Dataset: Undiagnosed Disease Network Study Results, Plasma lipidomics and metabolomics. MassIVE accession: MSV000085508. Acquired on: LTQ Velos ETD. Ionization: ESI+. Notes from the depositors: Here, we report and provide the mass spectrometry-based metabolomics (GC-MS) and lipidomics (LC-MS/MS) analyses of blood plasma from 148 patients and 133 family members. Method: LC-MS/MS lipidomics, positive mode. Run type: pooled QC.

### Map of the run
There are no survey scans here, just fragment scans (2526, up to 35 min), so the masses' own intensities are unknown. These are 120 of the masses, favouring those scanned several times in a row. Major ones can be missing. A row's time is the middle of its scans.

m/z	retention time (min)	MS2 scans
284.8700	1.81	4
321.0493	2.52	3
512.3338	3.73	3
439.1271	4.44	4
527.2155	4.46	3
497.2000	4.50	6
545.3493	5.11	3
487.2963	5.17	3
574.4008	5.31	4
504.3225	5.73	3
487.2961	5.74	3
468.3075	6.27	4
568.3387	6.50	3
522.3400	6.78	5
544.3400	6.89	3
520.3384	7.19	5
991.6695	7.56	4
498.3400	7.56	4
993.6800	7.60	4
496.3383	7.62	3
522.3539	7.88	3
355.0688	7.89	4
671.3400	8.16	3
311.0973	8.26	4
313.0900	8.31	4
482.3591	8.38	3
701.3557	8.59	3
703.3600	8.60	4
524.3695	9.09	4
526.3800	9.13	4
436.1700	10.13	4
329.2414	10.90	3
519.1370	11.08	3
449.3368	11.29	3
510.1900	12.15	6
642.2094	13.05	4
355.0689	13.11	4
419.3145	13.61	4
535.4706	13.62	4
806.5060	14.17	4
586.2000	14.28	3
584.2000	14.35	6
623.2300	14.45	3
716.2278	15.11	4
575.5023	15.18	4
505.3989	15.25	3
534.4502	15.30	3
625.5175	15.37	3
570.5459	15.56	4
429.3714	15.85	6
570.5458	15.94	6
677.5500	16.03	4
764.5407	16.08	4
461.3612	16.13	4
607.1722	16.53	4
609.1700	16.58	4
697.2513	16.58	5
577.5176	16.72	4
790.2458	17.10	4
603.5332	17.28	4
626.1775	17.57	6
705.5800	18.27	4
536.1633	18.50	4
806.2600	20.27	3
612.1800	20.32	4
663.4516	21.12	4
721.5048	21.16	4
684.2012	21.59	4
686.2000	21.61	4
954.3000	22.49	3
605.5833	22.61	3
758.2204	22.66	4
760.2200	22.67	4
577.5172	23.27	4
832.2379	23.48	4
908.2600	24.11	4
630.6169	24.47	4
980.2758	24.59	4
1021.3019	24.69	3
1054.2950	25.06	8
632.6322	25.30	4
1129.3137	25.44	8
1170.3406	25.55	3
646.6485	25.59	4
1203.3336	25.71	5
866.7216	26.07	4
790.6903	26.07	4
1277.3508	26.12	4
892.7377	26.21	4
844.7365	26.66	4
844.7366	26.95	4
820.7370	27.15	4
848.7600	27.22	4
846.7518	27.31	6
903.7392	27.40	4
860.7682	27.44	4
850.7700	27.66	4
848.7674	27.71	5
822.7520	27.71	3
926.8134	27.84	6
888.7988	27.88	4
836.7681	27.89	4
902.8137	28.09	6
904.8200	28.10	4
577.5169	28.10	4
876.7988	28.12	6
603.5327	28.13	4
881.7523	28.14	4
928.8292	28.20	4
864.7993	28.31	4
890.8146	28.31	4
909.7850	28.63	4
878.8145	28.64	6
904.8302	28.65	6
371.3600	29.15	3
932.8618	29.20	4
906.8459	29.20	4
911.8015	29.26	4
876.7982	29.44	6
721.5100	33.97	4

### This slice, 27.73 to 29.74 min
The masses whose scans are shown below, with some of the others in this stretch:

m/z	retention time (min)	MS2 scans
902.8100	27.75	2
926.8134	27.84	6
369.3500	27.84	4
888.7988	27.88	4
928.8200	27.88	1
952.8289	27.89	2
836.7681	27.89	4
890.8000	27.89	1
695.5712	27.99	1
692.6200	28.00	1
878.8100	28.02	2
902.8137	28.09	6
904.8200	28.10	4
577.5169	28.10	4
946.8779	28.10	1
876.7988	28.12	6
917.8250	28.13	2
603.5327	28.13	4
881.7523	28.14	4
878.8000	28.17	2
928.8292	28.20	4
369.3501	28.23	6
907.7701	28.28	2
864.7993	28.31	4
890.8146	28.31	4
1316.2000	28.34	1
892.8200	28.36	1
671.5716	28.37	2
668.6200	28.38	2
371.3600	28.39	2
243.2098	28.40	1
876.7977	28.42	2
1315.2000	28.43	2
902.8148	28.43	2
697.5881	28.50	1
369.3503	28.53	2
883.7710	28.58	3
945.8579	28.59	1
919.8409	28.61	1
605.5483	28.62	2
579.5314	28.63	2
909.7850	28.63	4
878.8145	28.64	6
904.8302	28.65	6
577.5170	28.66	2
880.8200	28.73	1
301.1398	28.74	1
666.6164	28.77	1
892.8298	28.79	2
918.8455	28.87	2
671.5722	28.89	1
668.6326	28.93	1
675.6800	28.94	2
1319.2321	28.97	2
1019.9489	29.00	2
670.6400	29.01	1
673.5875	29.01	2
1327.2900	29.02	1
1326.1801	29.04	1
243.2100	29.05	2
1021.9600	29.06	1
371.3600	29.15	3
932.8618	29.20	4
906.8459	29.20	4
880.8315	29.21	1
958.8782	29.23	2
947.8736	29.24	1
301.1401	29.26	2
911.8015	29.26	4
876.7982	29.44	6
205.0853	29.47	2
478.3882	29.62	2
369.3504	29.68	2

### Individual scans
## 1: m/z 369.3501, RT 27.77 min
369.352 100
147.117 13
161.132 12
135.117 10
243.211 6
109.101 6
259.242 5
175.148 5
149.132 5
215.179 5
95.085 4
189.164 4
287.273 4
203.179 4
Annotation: Ion formula C27H45+; adduct and structure open. Estimated probability 1.00.
Peaks:
- 369.352: C27H45+ precursor
- 287.273: C21H35+
- 259.242: C19H31+
- 243.211: C18H27+
- 215.179: C16H23+
- 203.179: C15H23+
- 189.164: C14H21+
- 175.148: C13H19+
- 161.132: C12H17+
- 149.132: C11H17+
- 147.117: C11H15+
- 135.117: C10H15+
- 109.101: C8H13+
- 95.085: C7H11+

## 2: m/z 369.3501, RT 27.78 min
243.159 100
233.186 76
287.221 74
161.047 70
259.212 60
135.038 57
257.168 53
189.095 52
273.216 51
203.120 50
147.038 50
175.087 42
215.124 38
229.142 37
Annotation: Ion formula C27H45+; adduct and structure open. This scan alone may not settle the call. Some main peaks are unassigned, so the spectrum may be mixed.

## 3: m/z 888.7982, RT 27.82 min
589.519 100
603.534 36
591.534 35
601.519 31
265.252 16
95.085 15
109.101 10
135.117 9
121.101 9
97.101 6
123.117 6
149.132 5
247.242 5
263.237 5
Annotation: triacylglycerol; TG 53:3; C56H102O6; [M+NH4]+.
Peaks:
- 603.534: C39H71O4+
- 601.519: C39H69O4+
- 591.534: C38H71O4+
- 589.519: C38H69O4+
- 265.252: C18H33O+
- 263.237: C18H31O+
- 247.242: C18H31+
- 149.132: C11H17+
- 135.117: C10H15+
- 123.117: C9H15+
- 121.101: C9H13+
- 109.101: C8H13+
- 97.101: C7H13+
- 95.085: C7H11+

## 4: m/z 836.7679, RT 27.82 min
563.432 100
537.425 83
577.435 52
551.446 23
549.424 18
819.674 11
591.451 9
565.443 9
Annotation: Ion formula C52H102NO6+; adduct and structure open. This scan alone may not settle the call. Some main peaks are unassigned, so the spectrum may be mixed.

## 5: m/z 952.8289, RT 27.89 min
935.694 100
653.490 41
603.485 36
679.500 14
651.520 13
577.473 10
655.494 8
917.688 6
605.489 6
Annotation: Ion formula C61H110NO6+; adduct and structure open. This scan alone may not settle the call. Some main peaks are unassigned, so the spectrum may be mixed.

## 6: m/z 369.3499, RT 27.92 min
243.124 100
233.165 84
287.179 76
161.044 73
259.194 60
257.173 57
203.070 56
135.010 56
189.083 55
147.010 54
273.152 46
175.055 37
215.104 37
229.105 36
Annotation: Ion formula C27H45+; adduct and structure open. This scan alone may not settle the call. Some main peaks are unassigned, so the spectrum may be mixed.

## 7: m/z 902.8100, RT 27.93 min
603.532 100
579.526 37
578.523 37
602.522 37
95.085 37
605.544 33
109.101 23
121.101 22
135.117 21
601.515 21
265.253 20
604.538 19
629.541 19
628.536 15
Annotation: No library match. Formula: undetermined. Fragments with one fitting formula: 135.117 C10H15+, 121.101 C9H13+, 109.101 C8H13+, 95.085 C7H11+.

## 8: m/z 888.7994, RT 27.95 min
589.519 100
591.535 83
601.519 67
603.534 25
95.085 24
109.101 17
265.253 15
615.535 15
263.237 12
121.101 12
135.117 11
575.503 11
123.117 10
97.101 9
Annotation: triacylglycerol; TG 53:3; C56H102O6; [M+NH4]+.
Peaks:
- 615.535: C40H71O4+
- 603.534: C39H71O4+
- 601.519: C39H69O4+
- 591.535: C38H71O4+
- 589.519: C38H69O4+
- 575.503: C37H67O4+
- 265.253: C18H33O+
- 263.237: C18H31O+
- 135.117: C10H15+
- 123.117: C9H15+
- 121.101: C9H13+
- 109.101: C8H13+
- 97.101: C7H13+
- 95.085: C7H11+

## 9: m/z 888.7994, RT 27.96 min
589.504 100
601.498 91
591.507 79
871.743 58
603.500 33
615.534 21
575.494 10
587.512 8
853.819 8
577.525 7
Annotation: Ion formula C56H106NO6+; adduct and structure open. Some main peaks are unassigned, so the spectrum may be mixed.

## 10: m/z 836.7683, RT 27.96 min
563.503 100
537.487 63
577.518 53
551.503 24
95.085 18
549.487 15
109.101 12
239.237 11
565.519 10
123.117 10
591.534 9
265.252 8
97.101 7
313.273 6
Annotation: triacylglycerol; TG 49:1; C52H98O6; [M+NH4]+.
Peaks:
- 591.534: C38H71O4+
- 577.518: C37H69O4+
- 565.519: C36H69O4+
- 563.503: C36H67O4+
- 551.503: C35H67O4+
- 549.487: C35H65O4+
- 537.487: C34H65O4+
- 313.273: C19H37O3+
- 265.252: C18H33O+
- 239.237: C16H31O+
- 123.117: C9H15+
- 109.101: C8H13+
- 97.101: C7H13+
- 95.085: C7H11+

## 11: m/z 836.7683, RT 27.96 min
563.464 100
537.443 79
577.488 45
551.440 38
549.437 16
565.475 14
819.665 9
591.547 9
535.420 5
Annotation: Ion formula probably C52H102NO6+. This scan alone may not settle the call. Some main peaks are unassigned, so the spectrum may be mixed.

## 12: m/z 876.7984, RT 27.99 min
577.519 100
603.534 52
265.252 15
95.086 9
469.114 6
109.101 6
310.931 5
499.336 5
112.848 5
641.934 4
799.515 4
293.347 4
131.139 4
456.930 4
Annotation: triacylglycerol; TG 52:2; C55H102O6; [M+NH4]+. Sum composition; the individual chains are not resolved.
Peaks:
- 603.534: C39H71O4+
- 577.519: C37H69O4+
- 265.252: C18H33O+
- 109.101: C8H13+
- 95.086: C7H11+

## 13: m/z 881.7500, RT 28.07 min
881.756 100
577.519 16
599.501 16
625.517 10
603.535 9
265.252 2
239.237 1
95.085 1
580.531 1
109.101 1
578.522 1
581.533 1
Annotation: Comes out with scan 12, and together they fit one molecule, C55H102O6, as [M+NH4]+ there and [M+Na]+ here. That would make the ion C55H102NaO6+.
Peaks:
- 881.756: C55H102NaO6+ precursor
- 625.517: C39H70NaO4+
- 603.535: C39H71O4+
- 577.519: C37H69O4+
- 265.252: C18H33O+
- 239.237: C16H31O+
- 109.101: C8H13+
- 95.085: C7H11+

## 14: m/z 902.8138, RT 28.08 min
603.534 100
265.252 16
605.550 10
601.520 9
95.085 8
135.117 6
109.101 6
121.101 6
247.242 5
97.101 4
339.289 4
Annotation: Level 3: TG 54:3 | C57H104O6 | [M+NH4]+. Only the total of carbons and double bonds is known.
Peaks:
- 605.550: C39H73O4+
- 603.534: C39H71O4+
- 601.520: C39H69O4+
- 339.289: C21H39O3+
- 265.252: C18H33O+
- 247.242: C18H31+
- 135.117: C10H15+
- 121.101: C9H13+
- 109.101: C8H13+
- 97.101: C7H13+
- 95.085: C7H11+

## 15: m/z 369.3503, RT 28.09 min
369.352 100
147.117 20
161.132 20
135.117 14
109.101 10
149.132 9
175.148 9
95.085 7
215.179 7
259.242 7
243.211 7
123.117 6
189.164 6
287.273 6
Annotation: Ion formula C27H45+; adduct and structure open. Estimated probability 1.00.
Peaks:
- 369.352: C27H45+ precursor
- 287.273: C21H35+
- 259.242: C19H31+
- 243.211: C18H27+
- 215.179: C16H23+
- 189.164: C14H21+
- 175.148: C13H19+
- 161.132: C12H17+
- 149.132: C11H17+
- 147.117: C11H15+
- 135.117: C10H15+
- 123.117: C9H15+
- 109.101: C8H13+
- 95.085: C7H11+

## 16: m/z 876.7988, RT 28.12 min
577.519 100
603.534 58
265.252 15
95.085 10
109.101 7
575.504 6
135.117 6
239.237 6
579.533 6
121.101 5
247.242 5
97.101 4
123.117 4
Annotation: triacylglycerol; TG 52:2; C55H102O6; [M+NH4]+.
Peaks:
- 603.534: C39H71O4+
- 579.533: C37H71O4+
- 577.519: C37H69O4+
- 575.504: C37H67O4+
- 265.252: C18H33O+
- 247.242: C18H31+
- 239.237: C16H31O+
- 135.117: C10H15+
- 123.117: C9H15+
- 121.101: C9H13+
- 109.101: C8H13+
- 97.101: C7H13+
- 95.085: C7H11+

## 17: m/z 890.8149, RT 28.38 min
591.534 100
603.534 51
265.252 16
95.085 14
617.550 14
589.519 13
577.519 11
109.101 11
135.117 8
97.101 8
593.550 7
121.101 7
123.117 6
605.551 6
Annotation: Lipid: TG 53:2 (C56H104O6, [M+NH4]+). Sum composition; the individual chains are not resolved.
Peaks:
- 617.550: C40H73O4+
- 605.551: C39H73O4+
- 603.534: C39H71O4+
- 593.550: C38H73O4+
- 591.534: C38H71O4+
- 589.519: C38H69O4+
- 577.519: C37H69O4+
- 265.252: C18H33O+
- 135.117: C10H15+
- 123.117: C9H15+
- 121.101: C9H13+
- 109.101: C8H13+
- 97.101: C7H13+
- 95.085: C7H11+

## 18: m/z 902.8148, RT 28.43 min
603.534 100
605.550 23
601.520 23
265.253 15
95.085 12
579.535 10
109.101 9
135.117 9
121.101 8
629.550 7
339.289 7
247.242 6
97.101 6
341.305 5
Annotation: Lipid: TG 54:3 (C57H104O6, [M+NH4]+).
Peaks:
- 629.550: C41H73O4+
- 605.550: C39H73O4+
- 603.534: C39H71O4+
- 601.520: C39H69O4+
- 579.535: C37H71O4+
- 341.305: C21H41O3+
- 339.289: C21H39O3+
- 265.253: C18H33O+
- 247.242: C18H31+
- 135.117: C10H15+
- 121.101: C9H13+
- 109.101: C8H13+
- 97.101: C7H13+
- 95.085: C7H11+

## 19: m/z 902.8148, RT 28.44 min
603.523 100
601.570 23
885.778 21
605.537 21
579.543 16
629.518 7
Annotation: Ion formula C57H108NO6+; adduct and structure open. Estimated probability 0.93.
Peaks:
- 605.537: C38H71NO4+•
- 603.523: C38H69NO4+•

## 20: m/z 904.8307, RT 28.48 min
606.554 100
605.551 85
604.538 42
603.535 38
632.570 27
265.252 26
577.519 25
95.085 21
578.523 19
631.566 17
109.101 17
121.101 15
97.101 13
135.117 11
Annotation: Lipid: TG 54:2 (C57H106O6, [M+NH4]+).
Peaks:
- 631.566: C41H75O4+
- 605.551: C39H73O4+
- 603.535: C39H71O4+
- 577.519: C37H69O4+
- 265.252: C18H33O+
- 135.117: C10H15+
- 121.101: C9H13+
- 109.101: C8H13+
- 97.101: C7H13+
- 95.085: C7H11+

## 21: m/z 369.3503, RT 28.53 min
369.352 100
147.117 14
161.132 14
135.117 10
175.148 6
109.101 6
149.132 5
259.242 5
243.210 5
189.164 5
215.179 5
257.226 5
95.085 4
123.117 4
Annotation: Ion formula C27H45+; adduct and structure open. Estimated probability 1.00. Likely class: Steroids and steroid derivatives.
Peaks:
- 369.352: C27H45+ precursor
- 259.242: C19H31+
- 257.226: C19H29+
- 243.210: C18H27+
- 215.179: C16H23+
- 189.164: C14H21+
- 175.148: C13H19+
- 161.132: C12H17+
- 149.132: C11H17+
- 147.117: C11H15+
- 135.117: C10H15+
- 123.117: C9H15+
- 109.101: C8H13+
- 95.085: C7H11+

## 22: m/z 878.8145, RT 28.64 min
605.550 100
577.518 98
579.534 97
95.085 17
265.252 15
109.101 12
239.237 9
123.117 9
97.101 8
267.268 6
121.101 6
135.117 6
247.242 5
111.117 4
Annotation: Level 3: TG 52:1 | C55H104O6 | [M+NH4]+.
Peaks:
- 605.550: C39H73O4+
- 579.534: C37H71O4+
- 577.518: C37H69O4+
- 267.268: C18H35O+
- 265.252: C18H33O+
- 247.242: C18H31+
- 239.237: C16H31O+
- 135.117: C10H15+
- 123.117: C9H15+
- 121.101: C9H13+
- 111.117: C8H15+
- 109.101: C8H13+
- 97.101: C7H13+
- 95.085: C7H11+

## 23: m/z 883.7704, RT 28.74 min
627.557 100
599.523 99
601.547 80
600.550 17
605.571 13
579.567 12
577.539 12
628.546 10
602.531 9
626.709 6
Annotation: Comes out with scan 22, and together they fit one molecule, C55H104O6, as [M+NH4]+ there and [M+Na]+ here. So this ion is probably C55H104NaO6+.
Peaks:
- 627.557: C38H75O6+
- 599.523: C36H71O6+

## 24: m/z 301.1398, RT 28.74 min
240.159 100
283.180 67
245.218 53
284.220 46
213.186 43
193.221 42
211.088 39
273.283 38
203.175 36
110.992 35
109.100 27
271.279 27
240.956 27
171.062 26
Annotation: Ion formula C16H22NaO4+; adduct and structure open. This scan alone may not settle the call.

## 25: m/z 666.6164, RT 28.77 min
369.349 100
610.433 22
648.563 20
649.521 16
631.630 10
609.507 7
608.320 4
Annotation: Ion formula probably C45H80NO2+.

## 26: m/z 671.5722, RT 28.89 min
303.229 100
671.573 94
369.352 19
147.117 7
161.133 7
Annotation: Tentatively the lipid CE 18:2 (C45H76O2, [M+Na]+). Estimated probability 0.58.
Peaks:
- 671.573: C45H76NaO2+ precursor
- 369.352: C27H45+
- 303.229: C18H32NaO2+
- 161.133: C12H17+
- 147.117: C11H15+

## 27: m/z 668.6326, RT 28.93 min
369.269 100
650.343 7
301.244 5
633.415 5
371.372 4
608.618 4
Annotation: Ion formula C45H82NO2+; adduct and structure open. This scan alone may not settle the call. Some main peaks are unassigned, so the spectrum may be mixed.

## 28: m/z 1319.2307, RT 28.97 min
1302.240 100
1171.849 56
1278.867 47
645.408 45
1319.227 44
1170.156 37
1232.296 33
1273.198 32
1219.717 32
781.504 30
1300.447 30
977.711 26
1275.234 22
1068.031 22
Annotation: Ion formula C90H160NO4+; adduct and structure open. This ion alone may not settle the call. Some main peaks are unassigned, so the spectrum may be mixed.

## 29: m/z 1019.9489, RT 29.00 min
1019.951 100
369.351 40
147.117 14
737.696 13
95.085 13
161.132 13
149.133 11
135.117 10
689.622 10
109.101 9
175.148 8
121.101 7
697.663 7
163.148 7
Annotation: [M+H]+ of C72H122O2; a weak lead is CC(C)CCCC(C)C1CCC2C3CC=C4CC(CCCCCCCCC=CCCCCCCCC(=O)OC5CCC6(C)C(=CCC7C6CCC6(C)C(C(C)CCCC(C)C)CCC76)C5)CCC4(C)C3CCC12C or something close to it. Estimated probability 0.50.
Structure candidates for C72H122O2 [M+H]+, most likely first:
- 40% CC(C)CCCC(C)C1CCC2C3CC=C4CC(CCCCCCCCC=CCCCCCCCC(=O)OC5CCC6(C)C(=CCC7C6CCC6(C)C(C(C)CCCC(C)C)CCC76)C5)CCC4(C)C3CCC12C
- 60% something else
Peaks:
- 1019.951: C72H123O2+ precursor
- 737.696: C54H89+
- 697.663: C51H85+
- 689.622: C48H81O2+
- 369.351: C27H45+
- 175.148: C13H19+
- 163.148: C12H19+
- 161.132: C12H17+
- 149.133: C11H17+
- 147.117: C11H15+
- 135.117: C10H15+
- 121.101: C9H13+
- 109.101: C8H13+
- 95.085: C7H11+

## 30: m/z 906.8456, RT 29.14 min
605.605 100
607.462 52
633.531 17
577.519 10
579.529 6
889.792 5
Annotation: Ion formula probably C57H112NO6+.

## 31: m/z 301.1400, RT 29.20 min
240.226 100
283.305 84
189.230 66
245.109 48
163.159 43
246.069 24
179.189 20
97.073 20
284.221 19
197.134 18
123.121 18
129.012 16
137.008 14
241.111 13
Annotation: Ion formula probably C16H22NaO4+. This scan alone may not settle the call.

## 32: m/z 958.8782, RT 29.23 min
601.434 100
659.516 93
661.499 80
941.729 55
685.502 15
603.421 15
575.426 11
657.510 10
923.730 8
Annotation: Ion formula probably C61H116NO6+. Some main peaks are unassigned, so the spectrum may be mixed.

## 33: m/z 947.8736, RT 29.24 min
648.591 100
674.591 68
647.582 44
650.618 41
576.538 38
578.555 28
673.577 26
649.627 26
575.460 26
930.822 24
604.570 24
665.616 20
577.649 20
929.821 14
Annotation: Ion formula probably C59H115N2O6+. This ion alone may not settle the call.

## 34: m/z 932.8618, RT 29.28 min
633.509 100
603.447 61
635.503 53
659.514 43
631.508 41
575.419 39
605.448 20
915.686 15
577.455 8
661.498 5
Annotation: Ion formula probably C59H114NO6+. Some main peaks are unassigned, so the spectrum may be mixed.

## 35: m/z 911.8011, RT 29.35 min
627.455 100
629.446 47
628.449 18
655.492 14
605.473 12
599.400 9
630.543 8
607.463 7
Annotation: Ion formula C57H108NaO6+; adduct and structure open. This scan alone may not settle the call. Some main peaks are unassigned, so the spectrum may be mixed.

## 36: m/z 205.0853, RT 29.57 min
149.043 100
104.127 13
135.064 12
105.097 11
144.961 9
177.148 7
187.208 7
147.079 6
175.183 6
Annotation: Ion formula probably C12H13O3+. This scan alone may not settle the call. Some main peaks are unassigned, so the spectrum may be mixed.

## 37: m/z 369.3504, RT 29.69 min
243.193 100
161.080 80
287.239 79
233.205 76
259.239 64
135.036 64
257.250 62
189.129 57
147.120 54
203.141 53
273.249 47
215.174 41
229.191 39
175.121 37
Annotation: Ion formula probably C27H45+. This scan alone may not settle the call. Some main peaks are unassigned, so the spectrum may be mixed.

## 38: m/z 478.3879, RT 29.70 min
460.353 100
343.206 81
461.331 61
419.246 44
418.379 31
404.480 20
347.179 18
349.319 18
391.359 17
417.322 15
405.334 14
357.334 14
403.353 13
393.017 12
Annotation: Ion formula probably C29H52NO4+.

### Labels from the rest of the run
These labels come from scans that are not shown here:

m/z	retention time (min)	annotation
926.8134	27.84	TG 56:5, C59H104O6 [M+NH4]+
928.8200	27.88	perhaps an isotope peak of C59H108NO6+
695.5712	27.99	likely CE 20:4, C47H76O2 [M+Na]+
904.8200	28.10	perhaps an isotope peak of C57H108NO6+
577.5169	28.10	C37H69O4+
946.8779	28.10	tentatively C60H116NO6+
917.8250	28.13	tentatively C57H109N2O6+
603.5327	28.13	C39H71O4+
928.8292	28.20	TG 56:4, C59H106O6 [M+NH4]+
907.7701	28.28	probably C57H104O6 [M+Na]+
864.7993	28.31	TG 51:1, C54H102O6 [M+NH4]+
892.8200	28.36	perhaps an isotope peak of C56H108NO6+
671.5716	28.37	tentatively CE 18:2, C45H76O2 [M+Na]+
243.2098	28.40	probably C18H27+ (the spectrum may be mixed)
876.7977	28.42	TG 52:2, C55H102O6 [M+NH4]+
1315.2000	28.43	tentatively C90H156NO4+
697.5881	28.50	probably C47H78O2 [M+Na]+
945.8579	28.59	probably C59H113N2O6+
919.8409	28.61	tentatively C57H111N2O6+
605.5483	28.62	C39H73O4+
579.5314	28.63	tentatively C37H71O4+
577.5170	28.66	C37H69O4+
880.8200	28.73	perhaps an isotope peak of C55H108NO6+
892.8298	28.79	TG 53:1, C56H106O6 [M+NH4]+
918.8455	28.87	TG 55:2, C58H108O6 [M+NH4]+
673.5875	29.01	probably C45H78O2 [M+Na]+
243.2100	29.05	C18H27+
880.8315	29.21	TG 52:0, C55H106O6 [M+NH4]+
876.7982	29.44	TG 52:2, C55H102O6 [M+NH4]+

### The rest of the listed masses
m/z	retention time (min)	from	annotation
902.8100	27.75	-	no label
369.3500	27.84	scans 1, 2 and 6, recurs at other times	C27H45+ (perhaps background, or a peak's tail)
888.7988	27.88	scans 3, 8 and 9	TG 53:3, C56H102O6 [M+NH4]+
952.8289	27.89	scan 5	probably C61H110NO6+ (the spectrum may be mixed)
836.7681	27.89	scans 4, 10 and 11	TG 49:1, C52H98O6 [M+NH4]+
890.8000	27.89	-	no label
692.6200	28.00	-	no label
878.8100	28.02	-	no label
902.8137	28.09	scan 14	TG 54:3, C57H104O6 [M+NH4]+
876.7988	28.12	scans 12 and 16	TG 52:2, C55H102O6 [M+NH4]+
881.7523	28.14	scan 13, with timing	probably [M+Na]+ of the molecule that gives 876.7988 (TG 52:2)
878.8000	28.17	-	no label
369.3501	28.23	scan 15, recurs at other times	C27H45+ (perhaps background, or a peak's tail)
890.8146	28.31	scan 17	TG 53:2, C56H104O6 [M+NH4]+
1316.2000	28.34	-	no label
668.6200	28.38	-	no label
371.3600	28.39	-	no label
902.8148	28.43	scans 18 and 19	TG 54:3, C57H104O6 [M+NH4]+
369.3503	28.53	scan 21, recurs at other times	C27H45+ (perhaps background, or a peak's tail)
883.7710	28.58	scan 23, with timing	probably [M+Na]+ of the molecule that gives 878.8145 (TG 52:1)
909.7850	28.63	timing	probably [M+Na]+ of the molecule that gives 904.8302 (TG 54:2)
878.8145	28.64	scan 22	TG 52:1, C55H104O6 [M+NH4]+
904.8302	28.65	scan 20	TG 54:2, C57H106O6 [M+NH4]+
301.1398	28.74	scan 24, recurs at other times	probably C16H22NaO4+ (perhaps background, or a peak's tail)
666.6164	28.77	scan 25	tentatively C45H80NO2+
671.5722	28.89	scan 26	tentatively CE 18:2, C45H76O2 [M+Na]+
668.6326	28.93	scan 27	probably C45H82NO2+ (the spectrum may be mixed)
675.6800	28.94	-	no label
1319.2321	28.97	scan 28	probably C90H160NO4+ (the spectrum may be mixed)
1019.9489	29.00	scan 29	tentatively CC(C)CCCC(C)C1CCC2C3CC=C4CC(CCCCCCCCC=CCCCCCCCC(=O)OC5CCC6(C)C(=CCC7C6CCC6(C)C(C(C)CCCC(C)C)CCC76)C5)CCC4(C)C3CCC12C or an isomer, C72H122O2 [M+H]+
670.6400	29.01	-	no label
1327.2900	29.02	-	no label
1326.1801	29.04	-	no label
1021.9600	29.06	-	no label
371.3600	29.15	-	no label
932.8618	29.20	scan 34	tentatively C59H114NO6+ (the spectrum may be mixed)
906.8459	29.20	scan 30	tentatively C57H112NO6+
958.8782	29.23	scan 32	tentatively C61H116NO6+ (the spectrum may be mixed)
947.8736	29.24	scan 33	tentatively C59H115N2O6+
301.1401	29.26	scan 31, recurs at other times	tentatively C16H22NaO4+ (perhaps background, or a peak's tail)
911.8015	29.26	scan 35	probably C57H108NaO6+ (the spectrum may be mixed)
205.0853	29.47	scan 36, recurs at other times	tentatively C12H13O3+ (the spectrum may be mixed) (perhaps background, or a peak's tail)
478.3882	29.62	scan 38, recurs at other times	tentatively C29H52NO4+ (perhaps background, or a peak's tail)
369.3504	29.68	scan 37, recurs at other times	tentatively C27H45+ (the spectrum may be mixed) (perhaps background, or a peak's tail)

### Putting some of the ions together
- At 28.12 min, 2 masses probably come from one molecule, TG 52:2 (C55H102O6): 876.7988 [M+NH4]+ and 881.7523 [M+Na]+.
- At 28.64 min, 2 masses probably come from one molecule, TG 52:1 (C55H104O6): 878.8145 [M+NH4]+ and 883.7710 [M+Na]+.
- At 28.65 min, 2 masses probably come from one molecule, TG 54:2 (C57H106O6): 904.8302 [M+NH4]+ and 909.7850 [M+Na]+.